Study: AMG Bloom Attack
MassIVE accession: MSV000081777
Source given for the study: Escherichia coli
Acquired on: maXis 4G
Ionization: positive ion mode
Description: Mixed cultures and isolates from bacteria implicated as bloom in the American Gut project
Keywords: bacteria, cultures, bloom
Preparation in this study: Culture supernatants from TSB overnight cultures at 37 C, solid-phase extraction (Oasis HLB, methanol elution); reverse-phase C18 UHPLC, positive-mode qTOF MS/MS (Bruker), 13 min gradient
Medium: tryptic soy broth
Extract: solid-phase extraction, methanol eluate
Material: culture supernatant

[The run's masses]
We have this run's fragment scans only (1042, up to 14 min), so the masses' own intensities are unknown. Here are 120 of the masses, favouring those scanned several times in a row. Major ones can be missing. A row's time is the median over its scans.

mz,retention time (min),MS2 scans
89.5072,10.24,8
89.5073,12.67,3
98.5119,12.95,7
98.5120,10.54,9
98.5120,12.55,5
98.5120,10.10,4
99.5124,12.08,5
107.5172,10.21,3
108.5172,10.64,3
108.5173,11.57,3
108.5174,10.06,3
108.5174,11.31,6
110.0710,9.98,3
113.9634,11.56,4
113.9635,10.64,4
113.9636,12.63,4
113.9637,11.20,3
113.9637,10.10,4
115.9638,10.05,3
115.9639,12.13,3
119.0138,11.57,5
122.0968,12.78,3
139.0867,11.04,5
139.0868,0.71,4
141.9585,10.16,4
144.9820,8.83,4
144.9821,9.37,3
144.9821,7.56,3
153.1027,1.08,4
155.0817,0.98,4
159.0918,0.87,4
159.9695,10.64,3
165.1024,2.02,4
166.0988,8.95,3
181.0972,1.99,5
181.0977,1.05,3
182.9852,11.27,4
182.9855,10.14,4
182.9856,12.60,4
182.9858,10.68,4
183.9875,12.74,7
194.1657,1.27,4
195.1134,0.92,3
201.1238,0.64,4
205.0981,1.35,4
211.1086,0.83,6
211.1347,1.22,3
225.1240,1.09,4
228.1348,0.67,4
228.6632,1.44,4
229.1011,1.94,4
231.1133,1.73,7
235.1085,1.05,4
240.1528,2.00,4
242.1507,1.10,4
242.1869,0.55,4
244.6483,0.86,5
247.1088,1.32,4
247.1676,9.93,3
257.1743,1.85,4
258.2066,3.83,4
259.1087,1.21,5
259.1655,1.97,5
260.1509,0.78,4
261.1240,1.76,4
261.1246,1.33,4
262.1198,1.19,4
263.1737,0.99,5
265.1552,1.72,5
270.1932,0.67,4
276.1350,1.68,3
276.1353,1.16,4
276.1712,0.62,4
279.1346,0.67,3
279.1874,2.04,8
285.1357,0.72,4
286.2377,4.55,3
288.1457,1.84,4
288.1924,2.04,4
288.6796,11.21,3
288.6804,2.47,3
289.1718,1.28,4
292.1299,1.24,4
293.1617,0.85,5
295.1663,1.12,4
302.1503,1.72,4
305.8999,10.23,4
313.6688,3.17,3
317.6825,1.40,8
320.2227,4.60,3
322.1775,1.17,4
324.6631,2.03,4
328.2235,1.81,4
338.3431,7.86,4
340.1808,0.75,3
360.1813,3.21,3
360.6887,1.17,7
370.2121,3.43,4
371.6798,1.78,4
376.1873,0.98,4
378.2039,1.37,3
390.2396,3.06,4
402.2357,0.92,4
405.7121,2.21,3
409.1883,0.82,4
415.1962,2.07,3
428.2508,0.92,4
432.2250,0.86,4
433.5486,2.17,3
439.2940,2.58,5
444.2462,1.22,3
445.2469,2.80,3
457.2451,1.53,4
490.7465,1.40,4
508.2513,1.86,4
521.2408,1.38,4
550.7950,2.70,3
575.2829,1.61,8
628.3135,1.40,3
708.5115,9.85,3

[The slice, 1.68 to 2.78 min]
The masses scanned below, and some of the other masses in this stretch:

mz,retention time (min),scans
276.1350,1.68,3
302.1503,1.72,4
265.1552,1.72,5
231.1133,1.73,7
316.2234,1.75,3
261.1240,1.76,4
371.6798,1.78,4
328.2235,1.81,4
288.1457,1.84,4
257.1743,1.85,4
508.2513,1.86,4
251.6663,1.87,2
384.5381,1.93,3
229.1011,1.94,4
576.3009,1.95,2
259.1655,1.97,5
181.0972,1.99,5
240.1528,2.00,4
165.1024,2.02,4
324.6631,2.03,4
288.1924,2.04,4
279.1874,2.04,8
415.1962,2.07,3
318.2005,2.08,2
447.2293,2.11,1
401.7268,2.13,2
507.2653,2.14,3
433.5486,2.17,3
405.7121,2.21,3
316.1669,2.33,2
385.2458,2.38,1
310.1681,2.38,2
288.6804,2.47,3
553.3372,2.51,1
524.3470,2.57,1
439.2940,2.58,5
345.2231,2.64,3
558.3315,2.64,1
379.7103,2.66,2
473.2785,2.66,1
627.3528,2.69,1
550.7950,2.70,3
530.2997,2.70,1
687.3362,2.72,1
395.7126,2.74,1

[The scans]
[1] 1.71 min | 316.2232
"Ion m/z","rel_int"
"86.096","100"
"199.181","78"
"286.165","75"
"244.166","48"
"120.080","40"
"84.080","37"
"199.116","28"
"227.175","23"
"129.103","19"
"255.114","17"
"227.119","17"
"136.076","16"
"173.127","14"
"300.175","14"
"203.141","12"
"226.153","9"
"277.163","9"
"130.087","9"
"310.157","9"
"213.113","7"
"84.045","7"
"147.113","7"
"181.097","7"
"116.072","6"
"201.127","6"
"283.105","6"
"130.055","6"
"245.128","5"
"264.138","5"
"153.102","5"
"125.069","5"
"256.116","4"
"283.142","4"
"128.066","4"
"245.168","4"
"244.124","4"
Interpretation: Likely formula C15H29N3O4 ([M+H]+, ion C15H30N3O4+). (p = 0.97).
Peaks: 244.166 C11H22N3O3+ | 227.175 C12H23N2O2+ | 226.153 C11H20N3O2+ | 213.113 C11H17O4+ | 201.127 C14H17O+ | 199.181 C11H23N2O+ | 173.127 C8H17N2O2+ | 153.102 C8H13N2O+ | 147.113 C6H15N2O2+ | 136.076 C8H10NO+ | 130.087 C6H12NO2+ | 129.103 C6H13N2O+ | 125.069 C6H9N2O+ | 120.080 C8H10N+ | 86.096 C5H12N+ | 84.080 C5H10N+ | 84.045 C4H6NO+

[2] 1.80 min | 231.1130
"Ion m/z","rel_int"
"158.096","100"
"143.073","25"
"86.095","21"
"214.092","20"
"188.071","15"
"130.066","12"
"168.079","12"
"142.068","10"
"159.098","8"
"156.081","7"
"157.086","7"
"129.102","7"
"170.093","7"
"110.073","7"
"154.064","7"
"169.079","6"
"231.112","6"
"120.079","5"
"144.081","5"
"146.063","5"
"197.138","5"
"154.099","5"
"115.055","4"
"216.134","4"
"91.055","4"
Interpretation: Likely formula C13H14N2O2 ([M+H]+, ion C13H15N2O2+). (p = 0.80).
Candidates for C13H14N2O2 [M+H]+, with the chance of each: Tetrahydroharman-3-carboxylic acid, CC1NC(C(=O)O)Cc2c1[nH]c1ccccc21: 20% | none of these: 80%
Peaks: 231.112 C13H15N2O2+ (precursor) | 188.071 C11H10NO2+ | 168.079 C12H10N+ | 158.096 C11H12N+ | 156.081 C11H10N+ | 154.064 C11H8N+ | 144.081 C10H10N+ | 130.066 C9H8N+ | 120.079 C8H10N+ | 115.055 C9H7+ | 91.055 C7H7+

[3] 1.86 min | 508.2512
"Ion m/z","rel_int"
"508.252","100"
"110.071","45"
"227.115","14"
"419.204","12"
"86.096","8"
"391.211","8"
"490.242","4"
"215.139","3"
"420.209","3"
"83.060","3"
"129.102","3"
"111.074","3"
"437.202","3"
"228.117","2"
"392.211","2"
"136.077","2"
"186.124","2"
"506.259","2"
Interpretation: Likely formula C22H33N7O7 ([M+H]+, ion C22H34N7O7+). (p = 0.91).
Candidates for C22H33N7O7 [M+H]+, with the chance of each: CCC(C)C(NC(=O)CNC(=O)C1CCC(=O)N1)C(=O)NC(Cc1cnc[nH]1)C(=O)NC(C)C(=O)O (in silico): 21% | none of these: 79%
Peaks: 508.252 C22H34N7O7+ (precursor) | 490.242 C22H32N7O6+ | 437.202 C20H29N4O7+ | 419.204 C19H27N6O5+ | 392.211 C15H30N5O7+ | 215.139 C10H19N2O3+ | 186.124 C8H16N3O2+ | 136.077 C8H10NO+ | 129.102 C6H13N2O+ | 110.071 C5H8N3+ | 86.096 C5H12N+ | 83.060 C4H7N2+

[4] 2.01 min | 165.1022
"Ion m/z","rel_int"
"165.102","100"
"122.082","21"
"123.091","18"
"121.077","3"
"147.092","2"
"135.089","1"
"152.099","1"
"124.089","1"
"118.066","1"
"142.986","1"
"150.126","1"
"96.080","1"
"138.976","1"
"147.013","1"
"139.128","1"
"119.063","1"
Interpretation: Likely formula C9H12N2O ([M+H]+, ion C9H13N2O+). (p = 0.97).
Peaks: 165.102 C9H13N2O+ (precursor) | 147.092 C9H11N2+ | 123.091 C7H11N2+ | 121.077 C7H9N2+ | 118.066 C8H8N+ | 96.080 C6H10N+

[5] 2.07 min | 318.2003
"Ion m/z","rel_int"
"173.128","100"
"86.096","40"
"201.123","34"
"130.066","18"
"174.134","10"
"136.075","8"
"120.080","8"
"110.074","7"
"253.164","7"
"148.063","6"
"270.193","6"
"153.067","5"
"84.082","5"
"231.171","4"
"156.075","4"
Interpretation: Likely formula C14H27N3O5 ([M+H]+, ion C14H28N3O5+). (p = 0.96). Class: Carboxylic acids and derivatives.
Candidates for C14H27N3O5 [M+H]+, with the chance of each: Ser-Leu-Val, CC(C)CC(NC(=O)C(N)CO)C(=O)NC(C(=O)O)C(C)C: 19% | Ser-Ile-Val, CCC(C)C(NC(=O)C(N)CO)C(=O)NC(C(=O)O)C(C)C: 11% | none of these: 70%
Peaks: 231.171 C11H23N2O3+ | 201.123 C9H17N2O3+ | 173.128 C8H17N2O2+ | 156.075 C6H10N3O2+ | 153.067 C7H9N2O2+ | 136.075 C8H10NO+ | 130.066 C9H8N+ | 120.080 C8H10N+ | 86.096 C5H12N+ | 84.082 C5H10N+

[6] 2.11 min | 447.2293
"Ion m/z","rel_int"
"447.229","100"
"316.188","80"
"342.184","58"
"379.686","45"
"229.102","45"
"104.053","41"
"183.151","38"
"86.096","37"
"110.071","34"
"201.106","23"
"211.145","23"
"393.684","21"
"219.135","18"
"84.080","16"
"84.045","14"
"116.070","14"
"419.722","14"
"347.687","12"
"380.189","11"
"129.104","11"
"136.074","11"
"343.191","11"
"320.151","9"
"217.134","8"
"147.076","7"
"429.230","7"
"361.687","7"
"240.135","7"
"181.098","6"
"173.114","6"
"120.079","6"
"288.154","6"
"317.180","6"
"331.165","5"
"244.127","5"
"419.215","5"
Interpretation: Likely formula C19H34N4O6S ([M+H]+, ion C19H35N4O6S+). (p = 0.98).
Candidates for C19H34N4O6S [M+H]+, with the chance of each: CSCCC(N)C(=O)N1CCCC1C(=O)NC(CC(C)C)C(=O)NC(CO)C(=O)O (in silico): 8% | CCC(C)C(NC(=O)C1CCCN1C(=O)C(N)CCSC)C(=O)NC(CO)C(=O)O (in silico): 7% | none of these: 85%
Peaks: 447.229 C19H35N4O6S+ (precursor) | 342.184 C16H28N3O3S+ | 316.188 C14H26N3O5+ | 244.127 C10H18N3O4+ | 211.145 C11H19N2O2+ | 201.106 C9H17N2OS+ | 183.151 C10H19N2O+ | 181.098 C9H13N2O2+ | 147.076 C5H11N2O3+ | 120.079 C8H10N+ | 116.070 C5H10NO2+ | 110.071 C5H8N3+ | 104.053 C4H10NS+ | 86.096 C5H12N+ | 84.080 C5H10N+ | 84.045 C4H6NO+

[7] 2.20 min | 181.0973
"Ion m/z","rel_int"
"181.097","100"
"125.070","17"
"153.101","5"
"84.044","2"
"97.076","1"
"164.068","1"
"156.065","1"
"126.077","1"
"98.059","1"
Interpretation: The ion is C9H13N2O2+. (p = 1.00).
Peaks: 181.097 C9H13N2O2+ (precursor) | 153.101 C8H13N2O+ | 125.070 C6H9N2O+ | 98.059 C5H8NO+ | 97.076 C5H9N2+ | 84.044 C4H6NO+

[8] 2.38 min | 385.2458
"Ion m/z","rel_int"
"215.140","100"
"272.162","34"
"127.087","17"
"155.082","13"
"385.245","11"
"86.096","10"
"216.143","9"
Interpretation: Likely formula C18H32N4O5 ([M+H]+, ion C18H33N4O5+). (p = 0.99).
Candidates for C18H32N4O5 [M+H]+, with the chance of each: CCC(C)C(N)C(=O)NCC(=O)N1CCCC1C(=O)NC(C(=O)O)C(C)C (in silico): 11% | CC(C)CC(N)C(=O)NCC(=O)N1CCCC1C(=O)NC(C(=O)O)C(C)C (in silico): 11% | none of these: 78%
Peaks: 385.245 C18H33N4O5+ (precursor) | 215.140 C10H19N2O3+ | 155.082 C7H11N2O2+ | 127.087 C6H11N2O+ | 86.096 C5H12N+

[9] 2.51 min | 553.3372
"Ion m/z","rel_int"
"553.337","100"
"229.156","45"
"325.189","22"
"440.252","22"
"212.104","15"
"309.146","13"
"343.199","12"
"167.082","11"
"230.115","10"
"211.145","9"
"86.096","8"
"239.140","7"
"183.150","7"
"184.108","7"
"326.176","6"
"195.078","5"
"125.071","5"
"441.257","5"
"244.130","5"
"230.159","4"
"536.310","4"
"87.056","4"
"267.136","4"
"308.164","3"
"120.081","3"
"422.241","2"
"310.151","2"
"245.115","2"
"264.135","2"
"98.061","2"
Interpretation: Likely formula C26H44N6O7 ([M+H]+, ion C26H45N6O7+). (p = 0.98).
Peaks: 553.337 C26H45N6O7+ (precursor) | 536.310 C26H42N5O7+ | 325.189 C15H25N4O4+ | 309.146 C15H21N2O5+ | 264.135 C13H18N3O3+ | 244.130 C10H18N3O4+ | 211.145 C11H19N2O2+ | 195.078 C9H11N2O3+ | 184.108 C8H14N3O2+ | 183.150 C10H19N2O+ | 167.082 C8H11N2O2+ | 125.071 C6H9N2O+ | 120.081 C8H10N+ | 98.061 C5H8NO+ | 87.056 C3H7N2O+ | 86.096 C5H12N+

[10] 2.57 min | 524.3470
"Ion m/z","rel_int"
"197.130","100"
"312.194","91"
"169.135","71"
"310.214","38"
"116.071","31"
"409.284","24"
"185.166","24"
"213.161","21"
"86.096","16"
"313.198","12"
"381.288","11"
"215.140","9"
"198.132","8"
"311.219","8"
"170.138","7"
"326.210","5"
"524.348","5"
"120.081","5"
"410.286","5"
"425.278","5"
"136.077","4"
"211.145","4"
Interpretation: Likely formula C26H45N5O6 ([M+H]+, ion C26H46N5O6+). (p = 0.98). Class: Polypeptides.
Candidates for C26H45N5O6 [M+H]+, with the chance of each: CC(C)CC(NC(=O)C(N)C(C)C)C(=O)N1CCCC1C(=O)NC(C(=O)N1CCCC1C(=O)O)C(C)C: 45% | CCC(C)C(NC(=O)C(N)C(C)C)C(=O)N1CCCC1C(=O)NC(C(=O)N1CCCC1C(=O)O)C(C)C (in silico): 5% | none of these: 50%
Peaks: 524.348 C26H46N5O6+ (precursor) | 326.210 C16H28N3O4+ | 312.194 C15H26N3O4+ | 310.214 C16H28N3O3+ | 215.140 C10H19N2O3+ | 213.161 C11H21N2O2+ | 211.145 C11H19N2O2+ | 197.130 C10H17N2O2+ | 185.166 C10H21N2O+ | 169.135 C9H17N2O+ | 136.077 C8H10NO+ | 120.081 C8H10N+ | 116.071 C5H10NO2+ | 86.096 C5H12N+

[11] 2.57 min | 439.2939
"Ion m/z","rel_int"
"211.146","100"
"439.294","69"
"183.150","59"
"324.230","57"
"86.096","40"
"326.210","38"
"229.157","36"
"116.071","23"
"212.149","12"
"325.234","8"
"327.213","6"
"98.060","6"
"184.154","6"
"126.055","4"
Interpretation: Likely formula C22H38N4O5 ([M+H]+, ion C22H39N4O5+). (p = 0.99). Class: Polypeptides.
Candidates for C22H38N4O5 [M+H]+, with the chance of each: CC(C)CC(N)C(=O)N1CCCC1C(=O)NC(CC(C)C)C(=O)N1CCCC1C(=O)O (in silico): 7% | CCC(C)C(N)C(=O)N1CCCC1C(=O)NC(CC(C)C)C(=O)N1CCCC1C(=O)O (in silico): 4% | CCC(C)C(NC(=O)C1CCCN1C(=O)C(N)CC(C)C)C(=O)N1CCCC1C(=O)O (in silico): 3% | none of these: 86%
Peaks: 439.294 C22H39N4O5+ (precursor) | 211.146 C11H19N2O2+ | 183.150 C10H19N2O+ | 126.055 C6H8NO2+ | 116.071 C5H10NO2+ | 98.060 C5H8NO+ | 86.096 C5H12N+

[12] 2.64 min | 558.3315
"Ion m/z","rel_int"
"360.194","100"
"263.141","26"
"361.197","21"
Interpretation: [M+H]+ of C29H43N5O6; probably CC(C)C(N)C(=O)NC(C(=O)N1CCCC1C(=O)N1CCCC1C(=O)NC(Cc1ccccc1)C(=O)O)C(C)C or a near isomer. (p = 0.78).
Peaks: 360.194 C19H26N3O4+

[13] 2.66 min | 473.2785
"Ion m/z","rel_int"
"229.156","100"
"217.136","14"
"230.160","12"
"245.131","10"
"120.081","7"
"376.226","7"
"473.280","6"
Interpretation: Likely formula C25H36N4O5 ([M+H]+, ion C25H37N4O5+). (p = 1.00).
Candidates for C25H36N4O5 [M+H]+, with the chance of each: CCC(C)C(NC(=O)C1CCCN1C(=O)C(Cc1ccccc1)NC(=O)C1CCCN1)C(=O)O (in silico): 19% | CC(C)CC(NC(=O)C1CCCN1C(=O)C(Cc1ccccc1)NC(=O)C1CCCN1)C(=O)O (in silico): 3% | none of these: 78%
Peaks: 473.280 C25H37N4O5+ (precursor) | 245.131 C19H17+ | 120.081 C8H10N+

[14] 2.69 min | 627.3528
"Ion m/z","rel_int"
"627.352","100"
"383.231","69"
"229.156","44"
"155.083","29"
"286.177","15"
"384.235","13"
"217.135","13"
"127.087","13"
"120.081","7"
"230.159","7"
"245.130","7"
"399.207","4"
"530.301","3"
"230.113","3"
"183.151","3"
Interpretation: [M+H]+ of C32H46N6O7; probably Isoleucine, L-prolyl-phenylalanyl-prolylglycyl-prolyl-, CCC(C)C(NC(=O)C1CCCN1C(=O)CNC(=O)C1CCCN1C(=O)C(Cc1ccccc1)NC(=O)C1CCCN1)C(=O)O or a near isomer. (p = 0.71).
Peaks: 627.352 C32H47N6O7+ (precursor) | 530.301 C27H40N5O6+ | 230.113 C9H16N3O4+ | 217.135 C13H17N2O+ | 183.151 C10H19N2O+ | 155.083 C7H11N2O2+ | 127.087 C6H11N2O+ | 120.081 C8H10N+

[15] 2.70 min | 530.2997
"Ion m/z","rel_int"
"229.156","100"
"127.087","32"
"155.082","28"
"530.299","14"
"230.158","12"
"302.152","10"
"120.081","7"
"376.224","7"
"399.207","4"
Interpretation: Likely formula C27H39N5O6 ([M+H]+, ion C27H40N5O6+). (p = 0.99). Class: Polypeptides.
Candidates for C27H39N5O6 [M+H]+, with the chance of each: CCC(C)C(NC(=O)C1CCCN1C(=O)C(Cc1ccccc1)NC(=O)C1CCCN1C(=O)CN)C(=O)O: 49% | CC(C)CC(NC(=O)C1CCCN1C(=O)C(Cc1ccccc1)NC(=O)C1CCCN1C(=O)CN)C(=O)O: 21% | none of these: 30%
Peaks: 530.299 C27H40N5O6+ (precursor) | 399.207 C26H27N2O2+ | 302.152 C16H20N3O3+ | 155.082 C7H11N2O2+ | 127.087 C6H11N2O+ | 120.081 C8H10N+

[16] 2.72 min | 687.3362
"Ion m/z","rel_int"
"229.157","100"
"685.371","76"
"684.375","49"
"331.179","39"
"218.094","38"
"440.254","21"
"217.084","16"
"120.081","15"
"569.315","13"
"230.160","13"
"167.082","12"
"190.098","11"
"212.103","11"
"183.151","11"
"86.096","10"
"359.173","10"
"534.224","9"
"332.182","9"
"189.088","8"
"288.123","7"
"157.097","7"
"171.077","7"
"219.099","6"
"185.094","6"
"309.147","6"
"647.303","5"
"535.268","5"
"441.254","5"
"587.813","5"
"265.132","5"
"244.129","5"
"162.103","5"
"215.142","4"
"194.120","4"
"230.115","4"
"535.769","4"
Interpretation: Small ions: 120.081 C8H10N+, 86.096 C5H12N+.

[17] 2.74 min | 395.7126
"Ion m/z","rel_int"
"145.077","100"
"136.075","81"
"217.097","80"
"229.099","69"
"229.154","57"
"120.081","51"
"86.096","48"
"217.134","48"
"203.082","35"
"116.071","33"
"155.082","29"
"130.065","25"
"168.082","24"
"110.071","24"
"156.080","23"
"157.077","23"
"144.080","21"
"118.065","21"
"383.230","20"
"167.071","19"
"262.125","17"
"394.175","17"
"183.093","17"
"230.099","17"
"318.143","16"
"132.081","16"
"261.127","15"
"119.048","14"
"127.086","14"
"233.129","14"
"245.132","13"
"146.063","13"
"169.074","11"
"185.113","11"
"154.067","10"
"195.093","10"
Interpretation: Small ions: 132.081 C9H10N+, 130.065 C9H8N+, 120.081 C8H10N+, 116.071 C5H10NO2+, 86.096 C5H12N+. Commonly read as 130.065 (indole methylene), 120.081 (phenylalanine immonium), 86.096 (leucine or isoleucine immonium), though other structures fit.

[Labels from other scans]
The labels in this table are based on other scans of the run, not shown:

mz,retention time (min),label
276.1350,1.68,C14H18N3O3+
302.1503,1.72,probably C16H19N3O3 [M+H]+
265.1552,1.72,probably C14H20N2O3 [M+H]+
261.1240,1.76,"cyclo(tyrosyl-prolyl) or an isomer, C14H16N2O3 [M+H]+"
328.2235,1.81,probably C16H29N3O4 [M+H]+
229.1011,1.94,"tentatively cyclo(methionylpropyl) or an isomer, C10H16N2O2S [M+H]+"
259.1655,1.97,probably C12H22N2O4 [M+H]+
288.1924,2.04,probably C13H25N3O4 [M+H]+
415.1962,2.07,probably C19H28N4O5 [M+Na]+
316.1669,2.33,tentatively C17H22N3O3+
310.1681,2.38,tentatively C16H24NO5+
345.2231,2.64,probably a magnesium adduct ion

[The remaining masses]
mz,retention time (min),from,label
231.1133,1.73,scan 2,probably C13H14N2O2 [M+H]+
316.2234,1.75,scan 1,probably C15H29N3O4 [M+H]+
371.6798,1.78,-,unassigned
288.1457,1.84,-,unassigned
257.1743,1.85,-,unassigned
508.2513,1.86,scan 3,probably C22H33N7O7 [M+H]+
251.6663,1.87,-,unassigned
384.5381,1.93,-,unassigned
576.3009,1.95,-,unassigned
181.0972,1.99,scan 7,C9H13N2O2+
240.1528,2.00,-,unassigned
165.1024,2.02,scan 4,probably C9H12N2O [M+H]+
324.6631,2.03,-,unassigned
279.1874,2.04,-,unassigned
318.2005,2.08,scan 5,probably C14H27N3O5 [M+H]+
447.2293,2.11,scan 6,probably C19H34N4O6S [M+H]+
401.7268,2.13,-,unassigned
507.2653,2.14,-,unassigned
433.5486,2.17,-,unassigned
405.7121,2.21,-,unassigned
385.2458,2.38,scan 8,probably C18H32N4O5 [M+H]+
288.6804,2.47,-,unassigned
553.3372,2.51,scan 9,probably C26H44N6O7 [M+H]+
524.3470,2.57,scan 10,probably C26H45N5O6 [M+H]+
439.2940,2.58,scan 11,probably C22H38N4O5 [M+H]+
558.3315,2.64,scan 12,"likely CC(C)C(N)C(=O)NC(C(=O)N1CCCC1C(=O)N1CCCC1C(=O)NC(Cc1ccccc1)C(=O)O)C(C)C or an isomer, C29H43N5O6 [M+H]+"
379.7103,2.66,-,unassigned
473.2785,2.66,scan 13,probably C25H36N4O5 [M+H]+
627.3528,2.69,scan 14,"likely Isoleucine, L-prolyl-phenylalanyl-prolylglycyl-prolyl- or an isomer, C32H46N6O7 [M+H]+"
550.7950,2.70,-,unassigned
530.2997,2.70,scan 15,probably C27H39N5O6 [M+H]+
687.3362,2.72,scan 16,unassigned
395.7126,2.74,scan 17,unassigned